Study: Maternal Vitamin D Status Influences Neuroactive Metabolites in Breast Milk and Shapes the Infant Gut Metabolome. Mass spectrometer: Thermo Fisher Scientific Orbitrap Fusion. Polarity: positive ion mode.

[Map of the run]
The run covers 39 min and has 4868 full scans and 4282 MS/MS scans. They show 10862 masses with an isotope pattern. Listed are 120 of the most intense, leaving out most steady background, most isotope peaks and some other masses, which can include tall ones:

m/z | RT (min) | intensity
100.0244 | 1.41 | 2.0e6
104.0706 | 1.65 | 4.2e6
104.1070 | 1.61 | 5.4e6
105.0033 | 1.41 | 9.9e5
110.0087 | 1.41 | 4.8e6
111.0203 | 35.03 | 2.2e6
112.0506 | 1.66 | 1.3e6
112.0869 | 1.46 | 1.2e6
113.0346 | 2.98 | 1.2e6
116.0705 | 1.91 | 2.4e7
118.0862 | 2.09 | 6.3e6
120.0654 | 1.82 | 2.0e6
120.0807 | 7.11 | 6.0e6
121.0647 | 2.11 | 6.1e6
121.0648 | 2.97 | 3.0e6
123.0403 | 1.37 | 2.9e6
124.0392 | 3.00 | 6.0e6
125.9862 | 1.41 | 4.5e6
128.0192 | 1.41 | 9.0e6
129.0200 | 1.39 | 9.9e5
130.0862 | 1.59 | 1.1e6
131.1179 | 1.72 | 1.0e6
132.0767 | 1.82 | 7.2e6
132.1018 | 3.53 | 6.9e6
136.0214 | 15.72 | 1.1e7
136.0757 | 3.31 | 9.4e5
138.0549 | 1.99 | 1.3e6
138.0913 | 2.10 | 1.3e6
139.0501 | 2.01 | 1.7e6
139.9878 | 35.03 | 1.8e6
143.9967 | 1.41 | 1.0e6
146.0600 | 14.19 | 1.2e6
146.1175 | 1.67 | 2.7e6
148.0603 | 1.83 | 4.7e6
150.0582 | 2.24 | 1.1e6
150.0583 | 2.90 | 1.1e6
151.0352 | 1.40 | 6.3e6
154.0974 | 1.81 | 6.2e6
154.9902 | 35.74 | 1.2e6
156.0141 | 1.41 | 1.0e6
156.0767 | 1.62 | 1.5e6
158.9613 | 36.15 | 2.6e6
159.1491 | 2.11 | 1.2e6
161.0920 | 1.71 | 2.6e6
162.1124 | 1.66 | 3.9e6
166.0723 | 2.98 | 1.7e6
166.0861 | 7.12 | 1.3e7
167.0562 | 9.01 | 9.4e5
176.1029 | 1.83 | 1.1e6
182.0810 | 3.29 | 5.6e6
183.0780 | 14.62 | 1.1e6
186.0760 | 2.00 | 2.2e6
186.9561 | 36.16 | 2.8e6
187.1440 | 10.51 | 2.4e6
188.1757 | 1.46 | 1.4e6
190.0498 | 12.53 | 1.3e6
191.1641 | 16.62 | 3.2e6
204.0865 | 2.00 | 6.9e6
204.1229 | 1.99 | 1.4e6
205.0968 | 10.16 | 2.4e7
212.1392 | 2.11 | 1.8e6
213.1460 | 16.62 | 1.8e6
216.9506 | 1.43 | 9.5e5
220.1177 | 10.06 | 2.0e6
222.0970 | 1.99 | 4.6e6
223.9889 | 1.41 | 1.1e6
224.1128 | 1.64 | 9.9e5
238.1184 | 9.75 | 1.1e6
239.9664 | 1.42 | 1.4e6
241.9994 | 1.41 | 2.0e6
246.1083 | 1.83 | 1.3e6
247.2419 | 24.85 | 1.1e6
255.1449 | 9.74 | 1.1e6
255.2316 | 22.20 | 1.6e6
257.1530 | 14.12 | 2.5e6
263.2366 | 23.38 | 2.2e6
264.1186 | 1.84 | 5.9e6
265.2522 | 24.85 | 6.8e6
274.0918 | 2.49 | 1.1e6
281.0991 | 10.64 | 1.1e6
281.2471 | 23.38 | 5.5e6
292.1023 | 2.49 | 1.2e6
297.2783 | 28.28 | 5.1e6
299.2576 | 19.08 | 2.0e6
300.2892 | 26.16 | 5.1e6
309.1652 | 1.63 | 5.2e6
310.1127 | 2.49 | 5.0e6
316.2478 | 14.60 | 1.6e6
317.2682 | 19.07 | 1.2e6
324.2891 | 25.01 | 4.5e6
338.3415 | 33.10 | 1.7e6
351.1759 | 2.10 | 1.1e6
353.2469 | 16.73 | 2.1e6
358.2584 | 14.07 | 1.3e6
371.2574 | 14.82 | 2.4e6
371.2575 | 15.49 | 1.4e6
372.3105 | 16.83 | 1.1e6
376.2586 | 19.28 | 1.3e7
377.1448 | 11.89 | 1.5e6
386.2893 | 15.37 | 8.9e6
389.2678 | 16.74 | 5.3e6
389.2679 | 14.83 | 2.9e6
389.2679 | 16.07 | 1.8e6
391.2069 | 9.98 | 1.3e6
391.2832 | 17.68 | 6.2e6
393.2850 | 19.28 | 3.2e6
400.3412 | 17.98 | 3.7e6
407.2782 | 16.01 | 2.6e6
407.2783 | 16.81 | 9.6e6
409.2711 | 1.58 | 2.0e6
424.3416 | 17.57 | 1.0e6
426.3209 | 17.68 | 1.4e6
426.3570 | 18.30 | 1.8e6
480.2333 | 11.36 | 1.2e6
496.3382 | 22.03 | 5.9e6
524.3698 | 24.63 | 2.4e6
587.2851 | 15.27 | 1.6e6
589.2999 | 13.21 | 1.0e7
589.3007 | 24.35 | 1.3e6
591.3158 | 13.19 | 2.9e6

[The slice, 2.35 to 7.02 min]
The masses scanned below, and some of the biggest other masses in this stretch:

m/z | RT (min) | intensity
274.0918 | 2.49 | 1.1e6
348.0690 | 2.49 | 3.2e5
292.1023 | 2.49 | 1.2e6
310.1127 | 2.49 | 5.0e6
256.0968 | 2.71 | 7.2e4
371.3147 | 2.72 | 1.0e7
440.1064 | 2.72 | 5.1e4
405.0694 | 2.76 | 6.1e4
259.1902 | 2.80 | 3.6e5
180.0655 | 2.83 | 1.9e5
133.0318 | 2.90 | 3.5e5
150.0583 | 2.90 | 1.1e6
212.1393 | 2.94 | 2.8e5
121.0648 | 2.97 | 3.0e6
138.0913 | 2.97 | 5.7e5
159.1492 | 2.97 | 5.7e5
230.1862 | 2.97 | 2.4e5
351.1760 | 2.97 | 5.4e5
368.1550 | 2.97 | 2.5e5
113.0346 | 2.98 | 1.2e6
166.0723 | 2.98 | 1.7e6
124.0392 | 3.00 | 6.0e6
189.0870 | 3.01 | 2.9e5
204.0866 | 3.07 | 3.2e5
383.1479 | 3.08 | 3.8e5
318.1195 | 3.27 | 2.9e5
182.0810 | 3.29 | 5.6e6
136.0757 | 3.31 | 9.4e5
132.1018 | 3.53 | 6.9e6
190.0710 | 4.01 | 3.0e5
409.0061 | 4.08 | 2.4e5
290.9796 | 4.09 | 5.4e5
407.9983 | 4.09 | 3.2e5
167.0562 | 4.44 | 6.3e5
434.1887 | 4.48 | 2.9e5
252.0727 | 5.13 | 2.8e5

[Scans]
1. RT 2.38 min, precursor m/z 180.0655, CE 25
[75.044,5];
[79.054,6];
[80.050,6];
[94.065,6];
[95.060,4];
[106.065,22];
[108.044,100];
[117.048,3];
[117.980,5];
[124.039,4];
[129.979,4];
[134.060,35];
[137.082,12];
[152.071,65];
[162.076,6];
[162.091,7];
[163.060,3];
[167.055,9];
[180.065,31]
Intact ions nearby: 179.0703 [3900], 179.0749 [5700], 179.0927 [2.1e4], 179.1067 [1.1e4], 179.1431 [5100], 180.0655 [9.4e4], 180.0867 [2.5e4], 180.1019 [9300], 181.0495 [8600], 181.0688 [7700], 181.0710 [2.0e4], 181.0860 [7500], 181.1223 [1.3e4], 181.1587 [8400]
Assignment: The ion is C9H10NO3+. (p = 1.00).
Fragment ions: 75.044 = C3H7O2+ | 79.054 = C6H7+ | 80.050 = C5H6N+ | 94.065 = C6H8N+ | 106.065 = C7H8N+ | 108.044 = C6H6NO+ | 124.039 = C6H6NO2+ | 134.060 = C8H8NO+ | 152.071 = C8H10NO2+ | 180.065 = C9H10NO3+ precursor
Possible structures (probability): 2-[2-formyl-5-(hydroxymethyl)pyrrol-1-yl]propanoic acid, CC(C(=O)O)n1c(C=O)ccc1CO as [M+H-H2O]+ (in silico) (13%) | CC1C(=O)OCc2ccc(C=O)n21 as [M+H]+ (11%) | other (76%)

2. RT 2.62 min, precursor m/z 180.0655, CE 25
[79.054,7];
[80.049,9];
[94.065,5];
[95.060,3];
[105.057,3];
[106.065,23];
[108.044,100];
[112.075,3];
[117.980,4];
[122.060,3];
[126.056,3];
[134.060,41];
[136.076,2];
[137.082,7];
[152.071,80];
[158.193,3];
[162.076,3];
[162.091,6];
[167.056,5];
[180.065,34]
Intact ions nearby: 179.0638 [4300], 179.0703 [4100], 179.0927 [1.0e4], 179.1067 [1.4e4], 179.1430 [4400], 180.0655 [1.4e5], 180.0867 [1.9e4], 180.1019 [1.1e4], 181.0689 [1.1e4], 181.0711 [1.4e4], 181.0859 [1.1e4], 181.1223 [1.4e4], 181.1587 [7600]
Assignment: The ion is C9H10NO3+. (p = 1.00).
Fragment ions: 79.054 = C6H7+ | 80.049 = C5H6N+ | 94.065 = C6H8N+ | 106.065 = C7H8N+ | 108.044 = C6H6NO+ | 134.060 = C8H8NO+ | 152.071 = C8H10NO2+ | 180.065 = C9H10NO3+ precursor
Possible structures (probability): 2-[2-formyl-5-(hydroxymethyl)pyrrol-1-yl]propanoic acid, CC(C(=O)O)n1c(C=O)ccc1CO as [M+H-H2O]+ (in silico) (13%) | CC1C(=O)OCc2ccc(C=O)n21 as [M+H]+ (11%) | other (76%)

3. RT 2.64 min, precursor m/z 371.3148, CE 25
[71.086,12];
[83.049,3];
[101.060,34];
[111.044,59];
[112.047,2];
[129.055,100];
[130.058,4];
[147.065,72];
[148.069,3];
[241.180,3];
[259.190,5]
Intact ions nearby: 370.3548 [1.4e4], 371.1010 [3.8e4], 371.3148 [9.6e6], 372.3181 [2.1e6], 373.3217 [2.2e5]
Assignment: [M+H]+ of Di(2-ethylhexyl) adipate (C22H42O4); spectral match. CCCCC(CC)COC(=O)CCCCC(=O)OCC(CC)CCCC Stereochemistry is not determined. Belongs to Lipids and lipid-like molecules / Fatty Acyls.
Fragment ions: 71.086 = C5H11+ | 83.049 = C5H7O+ | 101.060 = C5H9O2+ | 111.044 = C6H7O2+ | 129.055 = C6H9O3+ | 147.065 = C6H11O4+ | 241.180 = C14H25O3+ (*C(=O)CCCCC(=O)OCC(CC)CCCC) | 259.190 = C14H27O4+ (*OC(=O)CCCCC(=O)OCC(CC)CCCC)

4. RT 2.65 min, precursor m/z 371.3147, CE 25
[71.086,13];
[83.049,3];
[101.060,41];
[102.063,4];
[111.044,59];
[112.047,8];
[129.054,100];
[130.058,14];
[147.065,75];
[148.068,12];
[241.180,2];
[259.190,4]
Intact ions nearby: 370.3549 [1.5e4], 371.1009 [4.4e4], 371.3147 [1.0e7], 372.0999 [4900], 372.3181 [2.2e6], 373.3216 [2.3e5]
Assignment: C22H42O4, seen as [M+H]+. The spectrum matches Di(2-ethylhexyl) adipate, CCCCC(CC)COC(=O)CCCCC(=O)OCC(CC)CCCC (MSI level 2). A positional isomer or stereoisomer could give the same spectrum.
Fragment ions: 71.086 = C5H11+ | 83.049 = C5H7O+ | 101.060 = C5H9O2+ | 111.044 = C6H7O2+ | 129.054 = C6H9O3+ | 147.065 = C6H11O4+ | 241.180 = C14H25O3+ (*C(=O)CCCCC(=O)OCC(CC)CCCC) | 259.190 = C14H27O4+ (*OC(=O)CCCCC(=O)OCC(CC)CCCC)

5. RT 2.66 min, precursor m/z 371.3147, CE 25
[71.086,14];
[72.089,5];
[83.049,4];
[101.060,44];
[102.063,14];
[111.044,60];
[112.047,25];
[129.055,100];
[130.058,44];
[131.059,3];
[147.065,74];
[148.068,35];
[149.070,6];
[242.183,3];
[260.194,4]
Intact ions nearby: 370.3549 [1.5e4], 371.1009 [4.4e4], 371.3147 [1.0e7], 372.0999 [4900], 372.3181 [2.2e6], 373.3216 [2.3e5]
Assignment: [M+H]+ of C22H42O4; best candidate, uncertain: Di(2-ethylhexyl) adipate, CCCCC(CC)COC(=O)CCCCC(=O)OCC(CC)CCCC. (p = 0.69). Likely class: Fatty Acyls.
Fragment ions: 71.086 = C5H11+ | 101.060 = C5H9O2+ | 111.044 = C6H7O2+ | 129.055 = C6H9O3+ | 147.065 = C6H11O4+
Possible structures for C22H42O4 [M+H]+ (probability): Di(2-ethylhexyl) adipate, CCCCC(CC)COC(=O)CCCCC(=O)OCC(CC)CCCC (69%) | other (31%)

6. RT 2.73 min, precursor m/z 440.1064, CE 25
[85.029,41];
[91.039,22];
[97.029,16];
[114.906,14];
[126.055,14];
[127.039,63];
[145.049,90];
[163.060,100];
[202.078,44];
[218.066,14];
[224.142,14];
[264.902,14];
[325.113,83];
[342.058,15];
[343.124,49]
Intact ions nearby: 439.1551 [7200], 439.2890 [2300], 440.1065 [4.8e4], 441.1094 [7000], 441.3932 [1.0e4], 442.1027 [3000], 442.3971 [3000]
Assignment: Likely formula C12H22O14S ([M+NH4]+, ion C12H26NO14S+). (p = 0.94). Likely class: Organooxygen compounds.
Fragment ions: 85.029 = C4H5O2+ | 91.039 = C3H7O3+ | 97.029 = C5H5O2+ | 127.039 = C6H7O3+ | 145.049 = C6H9O4+ | 163.060 = C6H11O5+ | 218.066 = C8H12NO6+ | 343.124 = C12H23O11+

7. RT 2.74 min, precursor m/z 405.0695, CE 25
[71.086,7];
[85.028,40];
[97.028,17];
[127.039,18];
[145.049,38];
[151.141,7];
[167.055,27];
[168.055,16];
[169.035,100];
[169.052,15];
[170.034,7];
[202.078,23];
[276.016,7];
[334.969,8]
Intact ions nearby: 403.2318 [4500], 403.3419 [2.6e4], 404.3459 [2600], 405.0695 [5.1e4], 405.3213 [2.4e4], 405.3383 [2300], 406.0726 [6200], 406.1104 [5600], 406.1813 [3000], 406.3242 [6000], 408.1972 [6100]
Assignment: Best ion formula, uncertain: C12H21O13S+. (p = 0.62).
Fragment ions: 71.086 = C5H11+ | 85.028 = C4H5O2+ | 97.028 = C5H5O2+ | 127.039 = C6H7O3+ | 145.049 = C6H9O4+ | 167.055 = C5H11O6+ | 169.035 = C4H9O7+ | 169.052 = C5H13O4S+

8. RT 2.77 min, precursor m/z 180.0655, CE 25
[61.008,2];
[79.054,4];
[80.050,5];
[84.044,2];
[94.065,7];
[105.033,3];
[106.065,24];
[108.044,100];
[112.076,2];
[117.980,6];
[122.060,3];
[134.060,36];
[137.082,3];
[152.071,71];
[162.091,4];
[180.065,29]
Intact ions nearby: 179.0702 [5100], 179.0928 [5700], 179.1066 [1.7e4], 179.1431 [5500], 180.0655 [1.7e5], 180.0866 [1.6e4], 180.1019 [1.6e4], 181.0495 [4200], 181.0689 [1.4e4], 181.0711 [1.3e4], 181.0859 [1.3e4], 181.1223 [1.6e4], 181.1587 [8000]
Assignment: The ion is C9H10NO3+. (p = 1.00).
Fragment ions: 79.054 = C6H7+ | 80.050 = C5H6N+ | 94.065 = C6H8N+ | 106.065 = C7H8N+ | 108.044 = C6H6NO+ | 134.060 = C8H8NO+ | 152.071 = C8H10NO2+ | 180.065 = C9H10NO3+ precursor
Possible structures (probability): 2-[2-formyl-5-(hydroxymethyl)pyrrol-1-yl]propanoic acid, CC(C(=O)O)n1c(C=O)ccc1CO as [M+H-H2O]+ (in silico) (13%) | CC1C(=O)OCc2ccc(C=O)n21 as [M+H]+ (11%) | other (76%)

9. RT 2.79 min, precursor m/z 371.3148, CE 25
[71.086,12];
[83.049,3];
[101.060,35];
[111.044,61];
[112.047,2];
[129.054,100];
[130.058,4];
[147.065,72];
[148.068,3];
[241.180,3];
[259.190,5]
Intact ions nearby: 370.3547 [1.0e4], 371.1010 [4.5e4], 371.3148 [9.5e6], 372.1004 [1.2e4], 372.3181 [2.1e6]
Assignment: Di(2-ethylhexyl) adipate, C22H42O4, [M+H]+, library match (level 2). SMILES CCCCC(CC)COC(=O)CCCCC(=O)OCC(CC)CCCC. Compound class: Lipids and lipid-like molecules > Fatty Acyls.
Fragment ions: 71.086 = C5H11+ | 83.049 = C5H7O+ | 101.060 = C5H9O2+ | 111.044 = C6H7O2+ | 129.054 = C6H9O3+ | 147.065 = C6H11O4+ | 241.180 = C14H25O3+ (*C(=O)CCCCC(=O)OCC(CC)CCCC) | 259.190 = C14H27O4+ (*OC(=O)CCCCC(=O)OCC(CC)CCCC)

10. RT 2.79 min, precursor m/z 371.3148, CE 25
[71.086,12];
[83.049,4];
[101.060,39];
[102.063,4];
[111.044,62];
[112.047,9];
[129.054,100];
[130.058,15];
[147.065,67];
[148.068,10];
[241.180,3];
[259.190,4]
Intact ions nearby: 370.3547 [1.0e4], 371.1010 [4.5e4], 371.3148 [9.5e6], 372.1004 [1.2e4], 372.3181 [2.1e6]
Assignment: Neutral formula C22H42O4 ([M+H]+); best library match Di(2-ethylhexyl) adipate, SMILES CCCCC(CC)COC(=O)CCCCC(=O)OCC(CC)CCCC. (Lipids and lipid-like molecules / Fatty Acyls).
Fragment ions: 71.086 = C5H11+ | 83.049 = C5H7O+ | 101.060 = C5H9O2+ | 111.044 = C6H7O2+ | 129.054 = C6H9O3+ | 147.065 = C6H11O4+ | 241.180 = C14H25O3+ (*C(=O)CCCCC(=O)OCC(CC)CCCC) | 259.190 = C14H27O4+ (*OC(=O)CCCCC(=O)OCC(CC)CCCC)

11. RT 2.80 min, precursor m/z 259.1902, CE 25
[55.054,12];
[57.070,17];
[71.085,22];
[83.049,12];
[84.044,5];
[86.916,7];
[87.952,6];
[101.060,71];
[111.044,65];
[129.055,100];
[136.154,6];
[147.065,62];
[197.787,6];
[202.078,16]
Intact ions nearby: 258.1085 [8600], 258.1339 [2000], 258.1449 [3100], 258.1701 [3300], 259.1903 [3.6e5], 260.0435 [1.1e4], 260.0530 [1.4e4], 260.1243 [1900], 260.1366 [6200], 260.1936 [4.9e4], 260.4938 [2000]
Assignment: Likely Mono(2-ethylhexyl) adipate, CCCCC(CC)COC(=O)CCCCC(=O)O or a close isomer (C14H26O4, [M+H]+). (p = 0.82). Likely class: Fatty Acyls.
Fragment ions: 55.054 = C4H7+ | 57.070 = C4H9+ | 71.085 = C5H11+ | 83.049 = C5H7O+ | 101.060 = C5H9O2+ | 111.044 = C6H7O2+ | 129.055 = C6H9O3+ | 147.065 = C6H11O4+
Possible structures for C14H26O4 [M+H]+ (probability): Mono(2-ethylhexyl) adipate, CCCCC(CC)COC(=O)CCCCC(=O)O (20%) | Diisobutyl adipate, CC(C)COC(=O)CCCCC(=O)OCC(C)C (4%) | other (76%)

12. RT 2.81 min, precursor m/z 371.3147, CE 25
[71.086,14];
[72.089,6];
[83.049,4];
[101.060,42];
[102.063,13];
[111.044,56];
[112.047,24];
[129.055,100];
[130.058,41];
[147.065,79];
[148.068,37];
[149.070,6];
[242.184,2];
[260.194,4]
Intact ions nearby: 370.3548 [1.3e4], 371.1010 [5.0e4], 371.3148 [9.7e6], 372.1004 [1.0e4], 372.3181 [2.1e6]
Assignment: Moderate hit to Di(2-ethylhexyl) adipate, C(CCC(=O)OCC(CC)CCCC)CC(=O)OCC(CC)CCCC; C22H42O4 as [M+H]+. The formula is firmer than the structure. Class: Lipids and lipid-like molecules > Fatty Acyls.
Fragment ions: 71.086 = C5H11+ | 83.049 = C5H7O+ | 101.060 = C5H9O2+ | 111.044 = C6H7O2+ | 129.055 = C6H9O3+ | 147.065 = C6H11O4+

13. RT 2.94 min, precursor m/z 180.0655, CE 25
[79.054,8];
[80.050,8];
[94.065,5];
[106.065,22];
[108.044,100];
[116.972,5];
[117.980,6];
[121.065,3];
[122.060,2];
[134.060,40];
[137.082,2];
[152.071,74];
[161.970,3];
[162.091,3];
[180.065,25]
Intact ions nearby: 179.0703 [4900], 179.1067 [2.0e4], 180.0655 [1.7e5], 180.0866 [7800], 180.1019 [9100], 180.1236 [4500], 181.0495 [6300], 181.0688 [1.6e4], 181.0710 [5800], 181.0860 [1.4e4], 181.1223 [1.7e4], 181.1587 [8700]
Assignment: The ion is C9H10NO3+. (p = 1.00).
Fragment ions: 79.054 = C6H7+ | 80.050 = C5H6N+ | 94.065 = C6H8N+ | 106.065 = C7H8N+ | 108.044 = C6H6NO+ | 134.060 = C8H8NO+ | 152.071 = C8H10NO2+ | 180.065 = C9H10NO3+ precursor
Possible structures (probability): 2-[2-formyl-5-(hydroxymethyl)pyrrol-1-yl]propanoic acid, CC(C(=O)O)n1c(C=O)ccc1CO as [M+H-H2O]+ (in silico) (17%) | CC1C(=O)OCc2ccc(C=O)n21 as [M+H]+ (4%) | other (79%)

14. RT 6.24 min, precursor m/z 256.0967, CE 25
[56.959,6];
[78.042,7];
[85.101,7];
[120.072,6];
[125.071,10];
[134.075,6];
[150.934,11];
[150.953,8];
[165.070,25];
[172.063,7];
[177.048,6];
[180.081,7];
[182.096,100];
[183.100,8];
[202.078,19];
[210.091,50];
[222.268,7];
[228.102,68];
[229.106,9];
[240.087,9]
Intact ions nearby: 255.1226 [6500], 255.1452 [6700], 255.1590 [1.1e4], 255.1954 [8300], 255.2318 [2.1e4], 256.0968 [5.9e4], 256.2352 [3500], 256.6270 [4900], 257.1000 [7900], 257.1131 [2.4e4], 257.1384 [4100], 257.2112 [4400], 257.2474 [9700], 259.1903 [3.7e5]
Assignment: Precursor loses CO to 228.102, CH2O2 to 210.091, C2H2O3 to 182.096. Candidate ion formulas, none certain: C15H14NO3+, score 0.94. Top candidate: [M+H]+ of C15H13NO3. If C15H14NO3+: fragment formulas: 228.102 C14H14NO2+, 210.091 C14H12NO+, 182.096 C13H12N+, 180.081 C13H10N+, 165.070 C13H9+. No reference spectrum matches.

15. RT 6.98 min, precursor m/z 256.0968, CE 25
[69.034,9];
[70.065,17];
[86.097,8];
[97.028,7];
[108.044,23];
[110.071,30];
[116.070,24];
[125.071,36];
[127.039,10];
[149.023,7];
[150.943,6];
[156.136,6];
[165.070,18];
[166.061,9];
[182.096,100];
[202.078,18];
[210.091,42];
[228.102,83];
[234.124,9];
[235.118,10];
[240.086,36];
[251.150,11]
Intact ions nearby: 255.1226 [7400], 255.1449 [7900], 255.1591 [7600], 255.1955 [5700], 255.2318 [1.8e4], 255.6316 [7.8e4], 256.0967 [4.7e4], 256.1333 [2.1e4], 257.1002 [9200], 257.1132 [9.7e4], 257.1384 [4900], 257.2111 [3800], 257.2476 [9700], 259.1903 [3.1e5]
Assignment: Precursor loses CO to 228.102, CH2O2 to 210.091, C2H2O3 to 182.096. Candidate ion formulas, none certain: C15H14NO3+, score 0.81. Top candidate: [M+H]+ of C15H13NO3. If C15H14NO3+: fragments: 228.102 C14H14NO2+, 210.091 C14H12NO+, 182.096 C13H12N+, 165.070 C13H9+, 149.023 C8H5O3+, 127.039 C6H7O3+, 108.044 C6H6NO+, 97.028 C5H5O2+, 70.065 C4H8N+, 69.034 C4H5O+. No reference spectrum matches. The spectrum may be mixed.

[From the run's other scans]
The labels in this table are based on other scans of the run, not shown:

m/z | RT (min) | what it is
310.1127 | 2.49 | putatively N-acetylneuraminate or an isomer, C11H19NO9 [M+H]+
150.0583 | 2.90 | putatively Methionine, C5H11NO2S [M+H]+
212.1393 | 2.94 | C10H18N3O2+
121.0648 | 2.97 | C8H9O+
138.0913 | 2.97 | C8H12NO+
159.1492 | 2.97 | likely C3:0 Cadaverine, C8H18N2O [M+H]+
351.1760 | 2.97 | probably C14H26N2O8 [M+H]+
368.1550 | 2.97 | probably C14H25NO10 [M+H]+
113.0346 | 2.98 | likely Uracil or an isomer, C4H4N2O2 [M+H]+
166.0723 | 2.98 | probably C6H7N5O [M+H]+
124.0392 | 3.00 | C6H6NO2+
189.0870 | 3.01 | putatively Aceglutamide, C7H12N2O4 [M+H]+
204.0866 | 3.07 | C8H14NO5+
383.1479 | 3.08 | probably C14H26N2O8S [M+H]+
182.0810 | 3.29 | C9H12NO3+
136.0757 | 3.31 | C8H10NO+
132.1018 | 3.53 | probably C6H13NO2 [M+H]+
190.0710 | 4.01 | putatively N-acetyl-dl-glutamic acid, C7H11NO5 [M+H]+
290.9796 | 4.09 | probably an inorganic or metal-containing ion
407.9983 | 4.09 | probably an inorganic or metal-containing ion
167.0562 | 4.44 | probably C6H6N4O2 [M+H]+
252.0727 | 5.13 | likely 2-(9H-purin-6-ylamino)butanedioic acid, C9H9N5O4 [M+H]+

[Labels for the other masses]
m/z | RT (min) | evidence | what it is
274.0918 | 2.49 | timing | probably [M+H-2H2O]+ of the molecule that gives 310.1127 (putatively N-acetylneuraminate or an isomer)
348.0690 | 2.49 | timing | probably [M+K]+ of the molecule that gives 310.1127 (putatively N-acetylneuraminate or an isomer)
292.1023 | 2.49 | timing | probably [M+H-H2O]+ of the molecule that gives 310.1127 (putatively N-acetylneuraminate or an isomer)
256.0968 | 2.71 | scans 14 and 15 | not assigned
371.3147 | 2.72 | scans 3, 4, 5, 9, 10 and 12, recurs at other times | putatively Di(2-ethylhexyl) adipate, C22H42O4 [M+H]+, usually a lab contaminant (perhaps background, or a peak's tail)
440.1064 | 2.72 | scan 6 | probably C12H22O14S [M+NH4]+
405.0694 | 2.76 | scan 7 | tentatively C12H21O13S+
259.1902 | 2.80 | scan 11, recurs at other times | likely Mono(2-ethylhexyl) adipate or an isomer, C14H26O4 [M+H]+, usually a lab contaminant (perhaps background, or a peak's tail)
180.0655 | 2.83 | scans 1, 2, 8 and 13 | C9H10NO3+
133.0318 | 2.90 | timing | probably [M+H-NH3]+ of the molecule that gives 150.0583 (putatively Methionine)
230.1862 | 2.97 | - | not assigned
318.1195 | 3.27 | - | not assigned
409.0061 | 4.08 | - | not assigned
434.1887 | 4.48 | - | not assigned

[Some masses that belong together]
- At 2.49 min, 4 masses probably come from one molecule, putatively N-acetylneuraminate or an isomer (C11H19NO9): 310.1127 [M+H]+, 348.0690 [M+K]+, 292.1023 [M+H-H2O]+ and 274.0918 [M+H-2H2O]+.
- At 2.90 min, 2 masses probably come from one molecule, putatively Methionine (C5H11NO2S): 150.0583 [M+H]+ and 133.0318 [M+H-NH3]+.